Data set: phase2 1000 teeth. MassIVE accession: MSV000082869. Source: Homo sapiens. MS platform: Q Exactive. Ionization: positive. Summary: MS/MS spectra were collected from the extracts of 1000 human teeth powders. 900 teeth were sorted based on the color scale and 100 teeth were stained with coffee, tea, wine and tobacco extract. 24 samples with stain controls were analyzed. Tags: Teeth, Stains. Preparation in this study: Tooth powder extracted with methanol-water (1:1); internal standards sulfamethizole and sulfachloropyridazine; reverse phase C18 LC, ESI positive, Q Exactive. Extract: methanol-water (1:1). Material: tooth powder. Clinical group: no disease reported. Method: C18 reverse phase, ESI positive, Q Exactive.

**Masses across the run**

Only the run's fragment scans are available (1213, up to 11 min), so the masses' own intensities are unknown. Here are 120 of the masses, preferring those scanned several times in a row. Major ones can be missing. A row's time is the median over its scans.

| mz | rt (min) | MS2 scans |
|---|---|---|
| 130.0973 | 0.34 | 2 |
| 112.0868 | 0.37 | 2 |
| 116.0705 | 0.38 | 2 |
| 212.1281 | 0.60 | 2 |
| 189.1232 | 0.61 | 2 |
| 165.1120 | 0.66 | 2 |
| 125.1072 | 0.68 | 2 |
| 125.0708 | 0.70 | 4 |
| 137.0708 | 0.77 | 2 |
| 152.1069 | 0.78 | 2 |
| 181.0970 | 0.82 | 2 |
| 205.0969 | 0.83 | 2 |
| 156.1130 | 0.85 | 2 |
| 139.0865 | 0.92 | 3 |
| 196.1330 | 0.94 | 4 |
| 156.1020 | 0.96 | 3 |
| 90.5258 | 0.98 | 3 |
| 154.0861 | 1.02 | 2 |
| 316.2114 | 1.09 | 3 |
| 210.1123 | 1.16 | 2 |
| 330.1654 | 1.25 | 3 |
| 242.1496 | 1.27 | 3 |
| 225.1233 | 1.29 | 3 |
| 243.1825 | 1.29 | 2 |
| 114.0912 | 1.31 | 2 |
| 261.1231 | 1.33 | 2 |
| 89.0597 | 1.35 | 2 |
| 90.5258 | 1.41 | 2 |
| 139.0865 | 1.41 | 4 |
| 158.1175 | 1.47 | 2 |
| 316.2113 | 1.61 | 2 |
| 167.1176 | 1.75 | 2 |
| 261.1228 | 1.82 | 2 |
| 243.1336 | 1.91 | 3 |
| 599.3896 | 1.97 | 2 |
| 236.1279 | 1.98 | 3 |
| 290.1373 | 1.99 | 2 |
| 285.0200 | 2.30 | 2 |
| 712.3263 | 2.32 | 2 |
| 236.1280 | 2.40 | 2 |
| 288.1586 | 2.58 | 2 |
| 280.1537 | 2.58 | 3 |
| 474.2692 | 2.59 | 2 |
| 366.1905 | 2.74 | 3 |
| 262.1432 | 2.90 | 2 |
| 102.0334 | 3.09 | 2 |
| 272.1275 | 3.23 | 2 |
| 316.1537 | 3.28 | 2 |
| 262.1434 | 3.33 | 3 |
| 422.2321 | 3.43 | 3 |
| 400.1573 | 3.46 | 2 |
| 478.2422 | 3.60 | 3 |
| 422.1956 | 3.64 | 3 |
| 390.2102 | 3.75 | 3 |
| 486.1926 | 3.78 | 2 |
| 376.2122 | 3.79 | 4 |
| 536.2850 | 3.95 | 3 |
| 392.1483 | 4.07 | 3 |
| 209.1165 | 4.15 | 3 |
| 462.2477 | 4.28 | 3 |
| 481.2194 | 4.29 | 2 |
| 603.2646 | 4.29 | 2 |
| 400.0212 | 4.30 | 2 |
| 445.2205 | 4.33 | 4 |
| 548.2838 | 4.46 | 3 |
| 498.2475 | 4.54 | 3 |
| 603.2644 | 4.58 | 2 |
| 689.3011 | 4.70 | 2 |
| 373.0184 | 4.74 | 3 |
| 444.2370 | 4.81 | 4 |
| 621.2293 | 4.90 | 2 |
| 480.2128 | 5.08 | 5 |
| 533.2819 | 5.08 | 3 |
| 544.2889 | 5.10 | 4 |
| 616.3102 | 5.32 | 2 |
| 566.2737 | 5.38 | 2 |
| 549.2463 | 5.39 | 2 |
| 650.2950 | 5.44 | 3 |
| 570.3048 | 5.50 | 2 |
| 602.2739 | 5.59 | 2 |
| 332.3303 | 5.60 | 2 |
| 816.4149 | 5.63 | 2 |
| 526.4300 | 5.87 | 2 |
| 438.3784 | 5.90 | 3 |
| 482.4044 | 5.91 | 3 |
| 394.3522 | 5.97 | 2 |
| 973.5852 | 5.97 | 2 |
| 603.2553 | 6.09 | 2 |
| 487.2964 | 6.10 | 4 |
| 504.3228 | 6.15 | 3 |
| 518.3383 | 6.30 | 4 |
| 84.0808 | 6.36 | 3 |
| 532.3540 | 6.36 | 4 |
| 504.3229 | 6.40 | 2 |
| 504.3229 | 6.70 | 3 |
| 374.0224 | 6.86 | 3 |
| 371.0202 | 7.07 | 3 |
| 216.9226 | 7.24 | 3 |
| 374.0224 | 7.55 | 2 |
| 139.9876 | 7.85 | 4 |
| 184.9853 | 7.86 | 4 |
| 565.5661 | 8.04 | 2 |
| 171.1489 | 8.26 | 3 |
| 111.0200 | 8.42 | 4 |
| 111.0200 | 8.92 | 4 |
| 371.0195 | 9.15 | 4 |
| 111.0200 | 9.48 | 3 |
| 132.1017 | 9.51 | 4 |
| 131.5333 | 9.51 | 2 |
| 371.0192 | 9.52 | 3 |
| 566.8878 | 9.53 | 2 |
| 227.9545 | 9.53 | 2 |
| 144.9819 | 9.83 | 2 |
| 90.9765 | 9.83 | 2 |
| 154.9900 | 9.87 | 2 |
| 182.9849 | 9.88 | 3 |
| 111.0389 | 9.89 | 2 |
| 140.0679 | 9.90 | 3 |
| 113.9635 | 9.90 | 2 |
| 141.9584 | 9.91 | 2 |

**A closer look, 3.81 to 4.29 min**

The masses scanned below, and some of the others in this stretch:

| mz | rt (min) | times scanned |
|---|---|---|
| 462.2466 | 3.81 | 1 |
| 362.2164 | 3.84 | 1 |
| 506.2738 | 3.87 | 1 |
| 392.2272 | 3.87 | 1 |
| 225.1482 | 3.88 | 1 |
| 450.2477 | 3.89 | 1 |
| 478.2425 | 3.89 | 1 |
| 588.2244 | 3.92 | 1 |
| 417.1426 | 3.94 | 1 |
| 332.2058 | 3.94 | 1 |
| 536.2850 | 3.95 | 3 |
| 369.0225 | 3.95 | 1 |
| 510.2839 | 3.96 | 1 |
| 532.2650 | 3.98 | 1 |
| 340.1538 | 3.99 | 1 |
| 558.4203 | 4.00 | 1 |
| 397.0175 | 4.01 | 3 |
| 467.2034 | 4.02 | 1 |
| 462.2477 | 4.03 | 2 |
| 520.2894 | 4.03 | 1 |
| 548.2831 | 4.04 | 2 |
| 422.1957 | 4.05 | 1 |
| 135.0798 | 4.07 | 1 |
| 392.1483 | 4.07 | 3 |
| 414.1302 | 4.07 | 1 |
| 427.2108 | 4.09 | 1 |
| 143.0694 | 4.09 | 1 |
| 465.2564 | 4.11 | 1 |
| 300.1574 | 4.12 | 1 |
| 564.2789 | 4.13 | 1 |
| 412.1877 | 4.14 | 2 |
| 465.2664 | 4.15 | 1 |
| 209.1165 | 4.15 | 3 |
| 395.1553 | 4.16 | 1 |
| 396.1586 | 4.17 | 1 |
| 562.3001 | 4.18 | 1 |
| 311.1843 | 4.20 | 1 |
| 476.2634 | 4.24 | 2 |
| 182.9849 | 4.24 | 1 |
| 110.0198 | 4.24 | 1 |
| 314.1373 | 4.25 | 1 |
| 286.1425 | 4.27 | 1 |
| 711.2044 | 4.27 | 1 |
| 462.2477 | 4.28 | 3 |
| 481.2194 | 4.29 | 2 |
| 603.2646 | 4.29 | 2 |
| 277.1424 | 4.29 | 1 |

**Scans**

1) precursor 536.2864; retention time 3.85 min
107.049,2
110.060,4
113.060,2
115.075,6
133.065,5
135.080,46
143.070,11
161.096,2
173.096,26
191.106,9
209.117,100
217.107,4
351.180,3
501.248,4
Formula candidates: C28H42NO9+, score 0.16.

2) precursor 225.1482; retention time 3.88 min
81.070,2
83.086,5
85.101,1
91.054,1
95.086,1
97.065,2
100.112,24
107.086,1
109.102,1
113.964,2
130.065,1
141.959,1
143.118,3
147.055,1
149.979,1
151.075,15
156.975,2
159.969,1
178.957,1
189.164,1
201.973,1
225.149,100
The ion is C13H21O3+. A better scan would help confirm this.

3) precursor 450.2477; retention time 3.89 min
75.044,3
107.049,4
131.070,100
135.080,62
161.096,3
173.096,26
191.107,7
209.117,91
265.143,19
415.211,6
C24H36NO7+; most likely C24H32O7 as [M+NH4]+. No structure assigned. Confidence 0.98. Likely class: Benzene and substituted derivatives.
Ranked candidates for C24H32O7 [M+NH4]+: 0.16 CCC(=O)OCC(O)COc1ccc(C(C)(C)c2ccc(OCC(O)CO)cc2)cc1 (in silico); 0.05 CC(C)(c1ccc(OCC(O)COCC(O)CO)cc1)c1ccc(OCC2CO2)cc1; 0.79 none of these
Peak assignments: m/z 107.049 C7H7O+; m/z 131.070 C6H11O3+; m/z 135.080 C9H11O+; m/z 173.096 C12H13O+; m/z 191.107 C12H15O2+; m/z 209.117 C12H17O3+; m/z 265.143 C15H21O4+ loss of C9H15NO3; m/z 415.211 C24H31O6+ loss of H2O + NH3

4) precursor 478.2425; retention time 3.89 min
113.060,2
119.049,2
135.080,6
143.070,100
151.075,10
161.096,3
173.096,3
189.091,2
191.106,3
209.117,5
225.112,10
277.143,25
C25H36NO8+; most likely C25H32O8 as [M+NH4]+. No structure assigned. Confidence 0.97. Likely class: Benzene and substituted derivatives.
Ranked candidates for C25H32O8 [M+NH4]+: 0.15 C=C(C)C(=O)OCC(O)COc1ccc(C(C)(C)c2ccc(OCC(O)COO)cc2)cc1 (in silico); 0.85 none of these
Peak assignments: m/z 135.080 C9H11O+; m/z 143.070 C7H11O3+; m/z 151.075 C9H11O2+; m/z 209.117 C12H17O3+; m/z 225.112 C12H17O4+; m/z 277.143 C16H21O4+

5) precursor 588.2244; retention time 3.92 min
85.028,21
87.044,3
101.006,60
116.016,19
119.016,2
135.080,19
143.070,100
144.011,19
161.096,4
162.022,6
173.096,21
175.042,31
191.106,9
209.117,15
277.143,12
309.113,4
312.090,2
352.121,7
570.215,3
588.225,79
Low-mass fragments fit 85.028 C4H5O2+. Formula candidates: C30H38NO9S+, score 0.09.

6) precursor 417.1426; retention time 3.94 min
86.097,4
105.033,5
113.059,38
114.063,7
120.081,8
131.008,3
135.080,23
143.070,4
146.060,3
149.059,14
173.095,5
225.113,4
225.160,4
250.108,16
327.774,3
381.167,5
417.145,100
Losses from the precursor: HCl to 381.167. Low-mass fragments fit 143.070 C7H11O3+, 120.081 C8H10N+, 86.097 C5H12N+. Often a marker: 120.081 (phenylalanine immonium); isomers are possible.

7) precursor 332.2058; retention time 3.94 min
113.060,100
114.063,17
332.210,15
C16H30NO6+; most likely C16H26O6 as [M+NH4]+. No structure assigned. A better scan would help confirm this. Confidence 0.92.
Peak assignments: m/z 113.060 C6H9O2+; m/z 332.210 C16H30NO6+ precursor

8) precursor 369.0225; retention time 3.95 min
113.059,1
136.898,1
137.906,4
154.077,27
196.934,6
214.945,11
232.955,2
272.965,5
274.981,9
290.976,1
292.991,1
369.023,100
Likely inorganic or metal-containing ion. Confidence 0.80.

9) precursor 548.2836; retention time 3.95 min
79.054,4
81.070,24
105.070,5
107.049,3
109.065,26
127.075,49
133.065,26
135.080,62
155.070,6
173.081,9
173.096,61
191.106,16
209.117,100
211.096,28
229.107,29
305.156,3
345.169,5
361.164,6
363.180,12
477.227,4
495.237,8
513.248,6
C29H42NO9+; most likely C29H38O9 as [M+NH4]+. No structure assigned. Confidence 1.00. Likely class: Benzene and substituted derivatives.
Peak assignments: m/z 81.070 C6H9+; m/z 105.070 C8H9+; m/z 109.065 C7H9O+; m/z 127.075 C7H11O2+; m/z 133.065 C9H9O+; m/z 135.080 C9H11O+; m/z 155.070 C8H11O3+; m/z 173.081 C8H13O4+; m/z 173.096 C12H13O+; m/z 191.106 C12H15O2+; m/z 209.117 C12H17O3+; m/z 211.096 C11H15O4+; m/z 229.107 C11H17O5+; m/z 345.169 C20H25O5+; m/z 361.164 C20H25O6+ loss of C9H17NO3; m/z 363.180 C20H27O6+ loss of C9H15NO3; m/z 477.227 C29H33O6+; m/z 495.237 C29H35O7+ loss of 2 H2O + NH3; m/z 513.248 C29H37O8+ loss of H2O + NH3

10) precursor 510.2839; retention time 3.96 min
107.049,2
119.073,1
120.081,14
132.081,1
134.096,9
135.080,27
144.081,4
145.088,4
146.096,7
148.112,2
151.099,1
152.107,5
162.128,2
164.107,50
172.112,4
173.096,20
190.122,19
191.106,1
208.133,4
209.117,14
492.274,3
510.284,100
C30H40NO6+; most likely C30H39NO6 as [M+H]+. No structure assigned. Confidence 1.00. Likely class: Benzene and substituted derivatives.
Peak assignments: m/z 107.049 C7H7O+; m/z 120.081 C8H10N+; m/z 134.096 C9H12N+; m/z 135.080 C9H11O+; m/z 144.081 C10H10N+; m/z 146.096 C10H12N+; m/z 148.112 C10H14N+; m/z 152.107 C9H14NO+; m/z 164.107 C10H14NO+; m/z 172.112 C12H14N+; m/z 173.096 C12H13O+; m/z 190.122 C12H16NO+; m/z 208.133 C12H18NO2+; m/z 209.117 C12H17O3+; m/z 492.274 C30H38NO5+ loss of H2O; m/z 510.284 C30H40NO6+ precursor

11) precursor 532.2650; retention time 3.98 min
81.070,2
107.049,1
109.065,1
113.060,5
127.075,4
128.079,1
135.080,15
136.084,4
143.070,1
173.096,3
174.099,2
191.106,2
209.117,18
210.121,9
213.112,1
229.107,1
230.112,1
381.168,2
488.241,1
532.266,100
Elutes with scan 10, and the two masses fit one molecule, C30H39NO6, as [M+H]+ there and [M+Na]+ here. That would make the ion C30H39NNaO6+.
Peak assignments: m/z 81.070 C6H9+; m/z 107.049 C7H7O+; m/z 109.065 C7H9O+; m/z 113.060 C6H9O2+; m/z 127.075 C7H11O2+; m/z 135.080 C9H11O+; m/z 143.070 C7H11O3+; m/z 173.096 C12H13O+; m/z 191.106 C12H15O2+; m/z 209.117 C12H17O3+; m/z 213.112 C11H17O4+; m/z 229.107 C11H17O5+; m/z 532.266 C30H39NNaO6+ precursor

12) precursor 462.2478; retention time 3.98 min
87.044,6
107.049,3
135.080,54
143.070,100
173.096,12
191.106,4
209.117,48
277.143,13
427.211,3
C25H36NO7+; most likely C25H32O7 as [M+NH4]+. No structure assigned. Confidence 0.99. Likely class: Benzene and substituted derivatives.
Ranked candidates for C25H32O7 [M+NH4]+: 0.23 C=C(C)C(=O)OCC(O)COc1ccc(C(C)(C)c2ccc(OCC(O)CO)cc2)cc1 (in silico); 0.77 none of these
Peak assignments: m/z 87.044 C4H7O2+; m/z 135.080 C9H11O+; m/z 143.070 C7H11O3+; m/z 173.096 C12H13O+; m/z 191.106 C12H15O2+; m/z 209.117 C12H17O3+; m/z 277.143 C16H21O4+ loss of C9H15NO3

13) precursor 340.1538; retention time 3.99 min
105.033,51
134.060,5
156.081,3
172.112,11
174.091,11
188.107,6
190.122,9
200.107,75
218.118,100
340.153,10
The ion is C20H22NO4+. Confidence 1.00.
Peak assignments: m/z 105.033 C7H5O+; m/z 134.060 C8H8NO+; m/z 172.112 C12H14N+ loss of C8H8O4; m/z 174.091 C11H12NO+ loss of C9H10O3; m/z 188.107 C12H14NO+ loss of C8H8O3; m/z 190.122 C12H16NO+ loss of C8H6O3; m/z 200.107 C13H14NO+ loss of C7H8O3; m/z 218.118 C13H16NO2+ loss of C7H6O2; m/z 340.153 C20H22NO4+ precursor

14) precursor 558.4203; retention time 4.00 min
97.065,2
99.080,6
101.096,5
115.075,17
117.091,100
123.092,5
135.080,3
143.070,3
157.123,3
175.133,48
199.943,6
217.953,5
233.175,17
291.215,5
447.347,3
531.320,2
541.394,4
Tentatively PPG (9), CC(O)COC(C)COC(C)COC(C)COC(C)COC(C)COC(C)COC(C)COC(C)CO (C27H56O10, [M+NH4]+). Confidence 0.67.
Ranked candidates for C27H56O10 [M+NH4]+: 0.67 PPG (9), CC(O)COC(C)COC(C)COC(C)COC(C)COC(C)COC(C)COC(C)COC(C)CO; 0.33 none of these
Peak assignments: m/z 99.080 C6H11O+; m/z 101.096 C6H13O+; m/z 115.075 C6H11O2+; m/z 117.091 C6H13O2+; m/z 175.133 C9H19O3+; m/z 233.175 C12H25O4+; m/z 291.215 C15H31O5+; m/z 541.394 C27H57O10+ loss of NH3

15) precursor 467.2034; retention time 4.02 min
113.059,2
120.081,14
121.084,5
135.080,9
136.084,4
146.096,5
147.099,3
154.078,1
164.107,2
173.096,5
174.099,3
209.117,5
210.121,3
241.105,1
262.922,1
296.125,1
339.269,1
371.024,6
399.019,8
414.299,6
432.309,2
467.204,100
Elutes with scan 12, and the two masses fit one molecule, C25H32O7, as [M+NH4]+ there and [M+Na]+ here. Without that clue: Low-mass fragments fit 146.096 C10H12N+, 120.081 C8H10N+. Often a marker: 120.081 (phenylalanine immonium); isomers are possible.

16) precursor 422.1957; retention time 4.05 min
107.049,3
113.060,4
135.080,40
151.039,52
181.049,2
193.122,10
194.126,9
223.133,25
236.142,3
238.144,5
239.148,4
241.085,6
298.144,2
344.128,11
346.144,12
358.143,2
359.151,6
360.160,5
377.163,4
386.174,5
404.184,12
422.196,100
Tentative composition C25H28NO5+. Confidence 0.87.
Peak assignments: m/z 107.049 C7H7O+; m/z 113.060 C6H9O2+; m/z 135.080 C9H11O+; m/z 151.039 C8H7O3+; m/z 181.049 C9H9O4+; m/z 193.122 C12H17O2+; m/z 223.133 C13H19O3+ loss of C12H9NO2; m/z 236.142 C17H18N+ loss of C8H10O5; m/z 238.144 C13H20NO3+ loss of C12H8O2; m/z 241.085 C15H13O3+ loss of C10H15NO2; m/z 344.128 C22H18NO3+; m/z 346.144 C22H20NO3+ loss of C3H8O2; m/z 358.143 C23H20NO3+; m/z 359.151 C23H21NO3+•; m/z 360.160 C23H22NO3+ loss of C2H6O2; m/z 386.174 C25H24NO3+ loss of 2 H2O; m/z 404.184 C25H26NO4+ loss of H2O; m/z 422.196 C25H28NO5+ precursor

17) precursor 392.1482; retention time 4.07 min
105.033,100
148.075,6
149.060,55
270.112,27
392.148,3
C23H22NO5+; most likely C23H21NO5 as [M+H]+. No structure assigned. Confidence 0.86.
Peak assignments: m/z 105.033 C7H5O+; m/z 148.075 C9H10NO+; m/z 149.060 C9H9O2+; m/z 270.112 C16H16NO3+ loss of C7H6O2; m/z 392.148 C23H22NO5+ precursor

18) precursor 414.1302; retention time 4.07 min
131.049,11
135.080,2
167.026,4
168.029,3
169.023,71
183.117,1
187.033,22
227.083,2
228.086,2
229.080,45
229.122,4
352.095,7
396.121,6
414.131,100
Appears at about the same time as scan 17, and together they fit one molecule, C23H21NO5, as [M+H]+ there and [M+Na]+ here. That would make the ion C23H21NNaO5+.

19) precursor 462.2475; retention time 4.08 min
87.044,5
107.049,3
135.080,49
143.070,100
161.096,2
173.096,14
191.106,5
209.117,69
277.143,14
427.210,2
C25H36NO7+; most likely C25H32O7 as [M+NH4]+. No structure assigned. Confidence 0.99. Likely class: Benzene and substituted derivatives.
Ranked candidates for C25H32O7 [M+NH4]+: 0.23 C=C(C)C(=O)OCC(O)COc1ccc(C(C)(C)c2ccc(OCC(O)CO)cc2)cc1 (in silico); 0.77 none of these
Peak assignments: m/z 87.044 C4H7O2+; m/z 135.080 C9H11O+; m/z 143.070 C7H11O3+; m/z 173.096 C12H13O+; m/z 191.106 C12H15O2+; m/z 209.117 C12H17O3+; m/z 277.143 C16H21O4+ loss of C9H15NO3

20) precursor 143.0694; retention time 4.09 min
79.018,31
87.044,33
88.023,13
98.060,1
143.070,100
C7H11O3+; most likely C7H10O3 as [M+H]+. No structure assigned. Confidence 0.71.
Ranked candidates for C7H10O3 [M+H]+: 0.25 Glycidyl methacrylate, C=C(C)C(=O)OCC1CO1; 0.13 C#CCOC(=O)CC(C)O (in silico); 0.62 none of these
Peak assignments: m/z 79.018 C5H3O+; m/z 87.044 C4H7O2+ loss of C3H4O; m/z 143.070 C7H11O3+ precursor

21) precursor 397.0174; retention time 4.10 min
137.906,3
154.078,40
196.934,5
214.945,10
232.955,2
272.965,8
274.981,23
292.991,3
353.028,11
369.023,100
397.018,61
Losses from the precursor: CO to 369.023, CO2 to 353.028. Formula candidates: C19H14BrN2O3+, score 0.12.

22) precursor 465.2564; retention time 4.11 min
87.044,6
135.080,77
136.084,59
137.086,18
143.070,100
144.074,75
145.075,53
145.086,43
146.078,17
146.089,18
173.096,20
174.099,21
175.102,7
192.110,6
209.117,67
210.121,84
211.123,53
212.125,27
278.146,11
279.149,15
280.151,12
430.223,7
Low-mass fragments fit 145.086 C7H13O3+, 145.075 C9H9N2+, 143.070 C7H11O3+, 135.080 C9H11O+, 87.044 C4H7O2+.

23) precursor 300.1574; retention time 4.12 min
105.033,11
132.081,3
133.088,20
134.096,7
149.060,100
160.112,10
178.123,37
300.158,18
C18H22NO3+; most likely C18H21NO3 as [M+H]+. No structure assigned. Confidence 0.80.
Ranked candidates for C18H21NO3 [M+H]+: 0.12 Cc1cccc(N(CCO)CCOC(=O)c2ccccc2)c1 (in silico); 0.03 Cc1ccc(N(CCO)CCOC(=O)c2ccccc2)cc1 (in silico); 0.85 none of these
Peak assignments: m/z 105.033 C7H5O+ loss of C11H17NO2; m/z 134.096 C9H12N+ loss of C9H10O3; m/z 149.060 C9H9O2+ loss of C9H13NO; m/z 160.112 C11H14N+ loss of C7H8O3; m/z 178.123 C11H16NO+ loss of C7H6O2; m/z 300.158 C18H22NO3+ precursor

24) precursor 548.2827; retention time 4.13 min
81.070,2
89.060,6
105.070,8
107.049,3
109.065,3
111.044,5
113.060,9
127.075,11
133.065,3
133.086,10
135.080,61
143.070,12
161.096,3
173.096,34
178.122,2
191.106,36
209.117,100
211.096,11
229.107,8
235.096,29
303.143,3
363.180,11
C29H42NO9+; most likely C29H38O9 as [M+NH4]+. No structure assigned. Confidence 0.96. Likely class: Benzene and substituted derivatives.
Peak assignments: m/z 89.060 C4H9O2+; m/z 105.070 C8H9+; m/z 111.044 C6H7O2+; m/z 113.060 C6H9O2+; m/z 127.075 C7H11O2+; m/z 133.086 C6H13O3+; m/z 135.080 C9H11O+; m/z 143.070 C7H11O3+; m/z 173.096 C12H13O+; m/z 191.106 C12H15O2+; m/z 209.117 C12H17O3+; m/z 211.096 C11H15O4+; m/z 229.107 C11H17O5+; m/z 235.096 C13H15O4+; m/z 363.180 C20H27O6+ loss of C9H15NO3

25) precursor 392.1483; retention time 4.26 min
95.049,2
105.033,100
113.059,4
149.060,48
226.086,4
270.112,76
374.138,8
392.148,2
C23H22NO5+; most likely C23H21NO5 as [M+H]+. No structure assigned. Confidence 0.86.
Peak assignments: m/z 105.033 C7H5O+; m/z 149.060 C9H9O2+; m/z 270.112 C16H16NO3+ loss of C7H6O2; m/z 374.138 C23H20NO4+ loss of H2O; m/z 392.148 C23H22NO5+ precursor

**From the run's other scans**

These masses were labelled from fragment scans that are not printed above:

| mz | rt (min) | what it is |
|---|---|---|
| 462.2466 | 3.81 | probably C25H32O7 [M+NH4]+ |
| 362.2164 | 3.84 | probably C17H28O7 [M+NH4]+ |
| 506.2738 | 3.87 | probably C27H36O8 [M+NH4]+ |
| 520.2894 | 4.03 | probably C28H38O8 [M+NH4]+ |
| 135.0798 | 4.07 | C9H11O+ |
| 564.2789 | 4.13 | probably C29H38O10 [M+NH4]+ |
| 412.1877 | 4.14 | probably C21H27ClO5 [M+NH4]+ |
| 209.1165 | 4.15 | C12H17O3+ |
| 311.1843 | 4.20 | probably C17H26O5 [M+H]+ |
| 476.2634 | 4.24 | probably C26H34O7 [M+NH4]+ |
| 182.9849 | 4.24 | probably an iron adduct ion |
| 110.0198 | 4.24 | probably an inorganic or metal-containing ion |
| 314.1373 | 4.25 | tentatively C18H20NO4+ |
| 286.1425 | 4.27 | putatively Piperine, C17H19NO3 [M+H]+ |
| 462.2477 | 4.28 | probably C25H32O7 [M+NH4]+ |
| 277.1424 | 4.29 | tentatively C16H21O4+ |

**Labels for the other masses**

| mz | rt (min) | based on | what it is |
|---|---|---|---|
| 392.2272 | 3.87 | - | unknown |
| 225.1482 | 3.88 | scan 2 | probably C13H21O3+ |
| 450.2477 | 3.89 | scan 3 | probably C24H32O7 [M+NH4]+ |
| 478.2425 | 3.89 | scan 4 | probably C25H32O8 [M+NH4]+ |
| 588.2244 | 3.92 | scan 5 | unknown |
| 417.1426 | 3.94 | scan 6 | unknown |
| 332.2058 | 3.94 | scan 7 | probably C16H26O6 [M+NH4]+ |
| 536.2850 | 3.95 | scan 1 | unknown |
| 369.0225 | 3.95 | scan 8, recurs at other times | probably an inorganic or metal-containing ion (perhaps background, or a peak's tail) |
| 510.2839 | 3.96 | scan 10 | probably C30H39NO6 [M+H]+ |
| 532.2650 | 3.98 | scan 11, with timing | probably [M+Na]+ of the molecule that gives 510.2839 (C30H39NO6) |
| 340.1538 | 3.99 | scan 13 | C20H22NO4+ |
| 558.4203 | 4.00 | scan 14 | tentatively PPG (9), C27H56O10 [M+NH4]+, usually a lab contaminant |
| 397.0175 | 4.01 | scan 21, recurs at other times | unknown (perhaps background, or a peak's tail) |
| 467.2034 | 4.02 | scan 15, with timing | probably [M+Na]+ of the molecule that gives 462.2477 (C25H32O7) |
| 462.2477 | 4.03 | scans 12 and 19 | probably C25H32O7 [M+NH4]+ |
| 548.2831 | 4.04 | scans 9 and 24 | probably C29H38O9 [M+NH4]+ |
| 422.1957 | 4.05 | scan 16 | tentatively C25H28NO5+ |
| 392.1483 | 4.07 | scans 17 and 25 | probably C23H21NO5 [M+H]+ |
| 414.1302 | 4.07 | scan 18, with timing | probably [M+Na]+ of the molecule that gives 392.1483 (C23H21NO5) |
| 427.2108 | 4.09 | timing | probably [M+H-H2O]+ of the molecule that gives 462.2477 (C25H32O7) |
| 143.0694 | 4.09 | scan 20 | probably C7H10O3 [M+H]+ |
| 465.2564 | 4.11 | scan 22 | unknown |
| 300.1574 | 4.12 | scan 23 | probably C18H21NO3 [M+H]+ |
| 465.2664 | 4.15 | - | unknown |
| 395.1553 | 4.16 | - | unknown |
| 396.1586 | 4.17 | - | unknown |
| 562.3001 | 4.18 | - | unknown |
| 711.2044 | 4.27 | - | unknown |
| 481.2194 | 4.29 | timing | probably [M+Na]+ of the molecule that gives 476.2634 (C26H34O7) |
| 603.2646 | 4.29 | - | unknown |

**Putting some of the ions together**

- At 3.96 min, 2 masses probably come from one molecule, C30H39NO6: 510.2839 [M+H]+ and 532.2650 [M+Na]+.
- At 4.03 min, 3 masses probably come from one molecule, C25H32O7: 462.2477 [M+NH4]+, 467.2034 [M+Na]+ and 427.2108 [M+H-H2O]+.
- At 4.07 min, 2 masses probably come from one molecule, C23H21NO5: 392.1483 [M+H]+ and 414.1302 [M+Na]+.
- At 4.24 min, 2 masses probably come from one molecule, C26H34O7: 476.2634 [M+NH4]+ and 481.2194 [M+Na]+.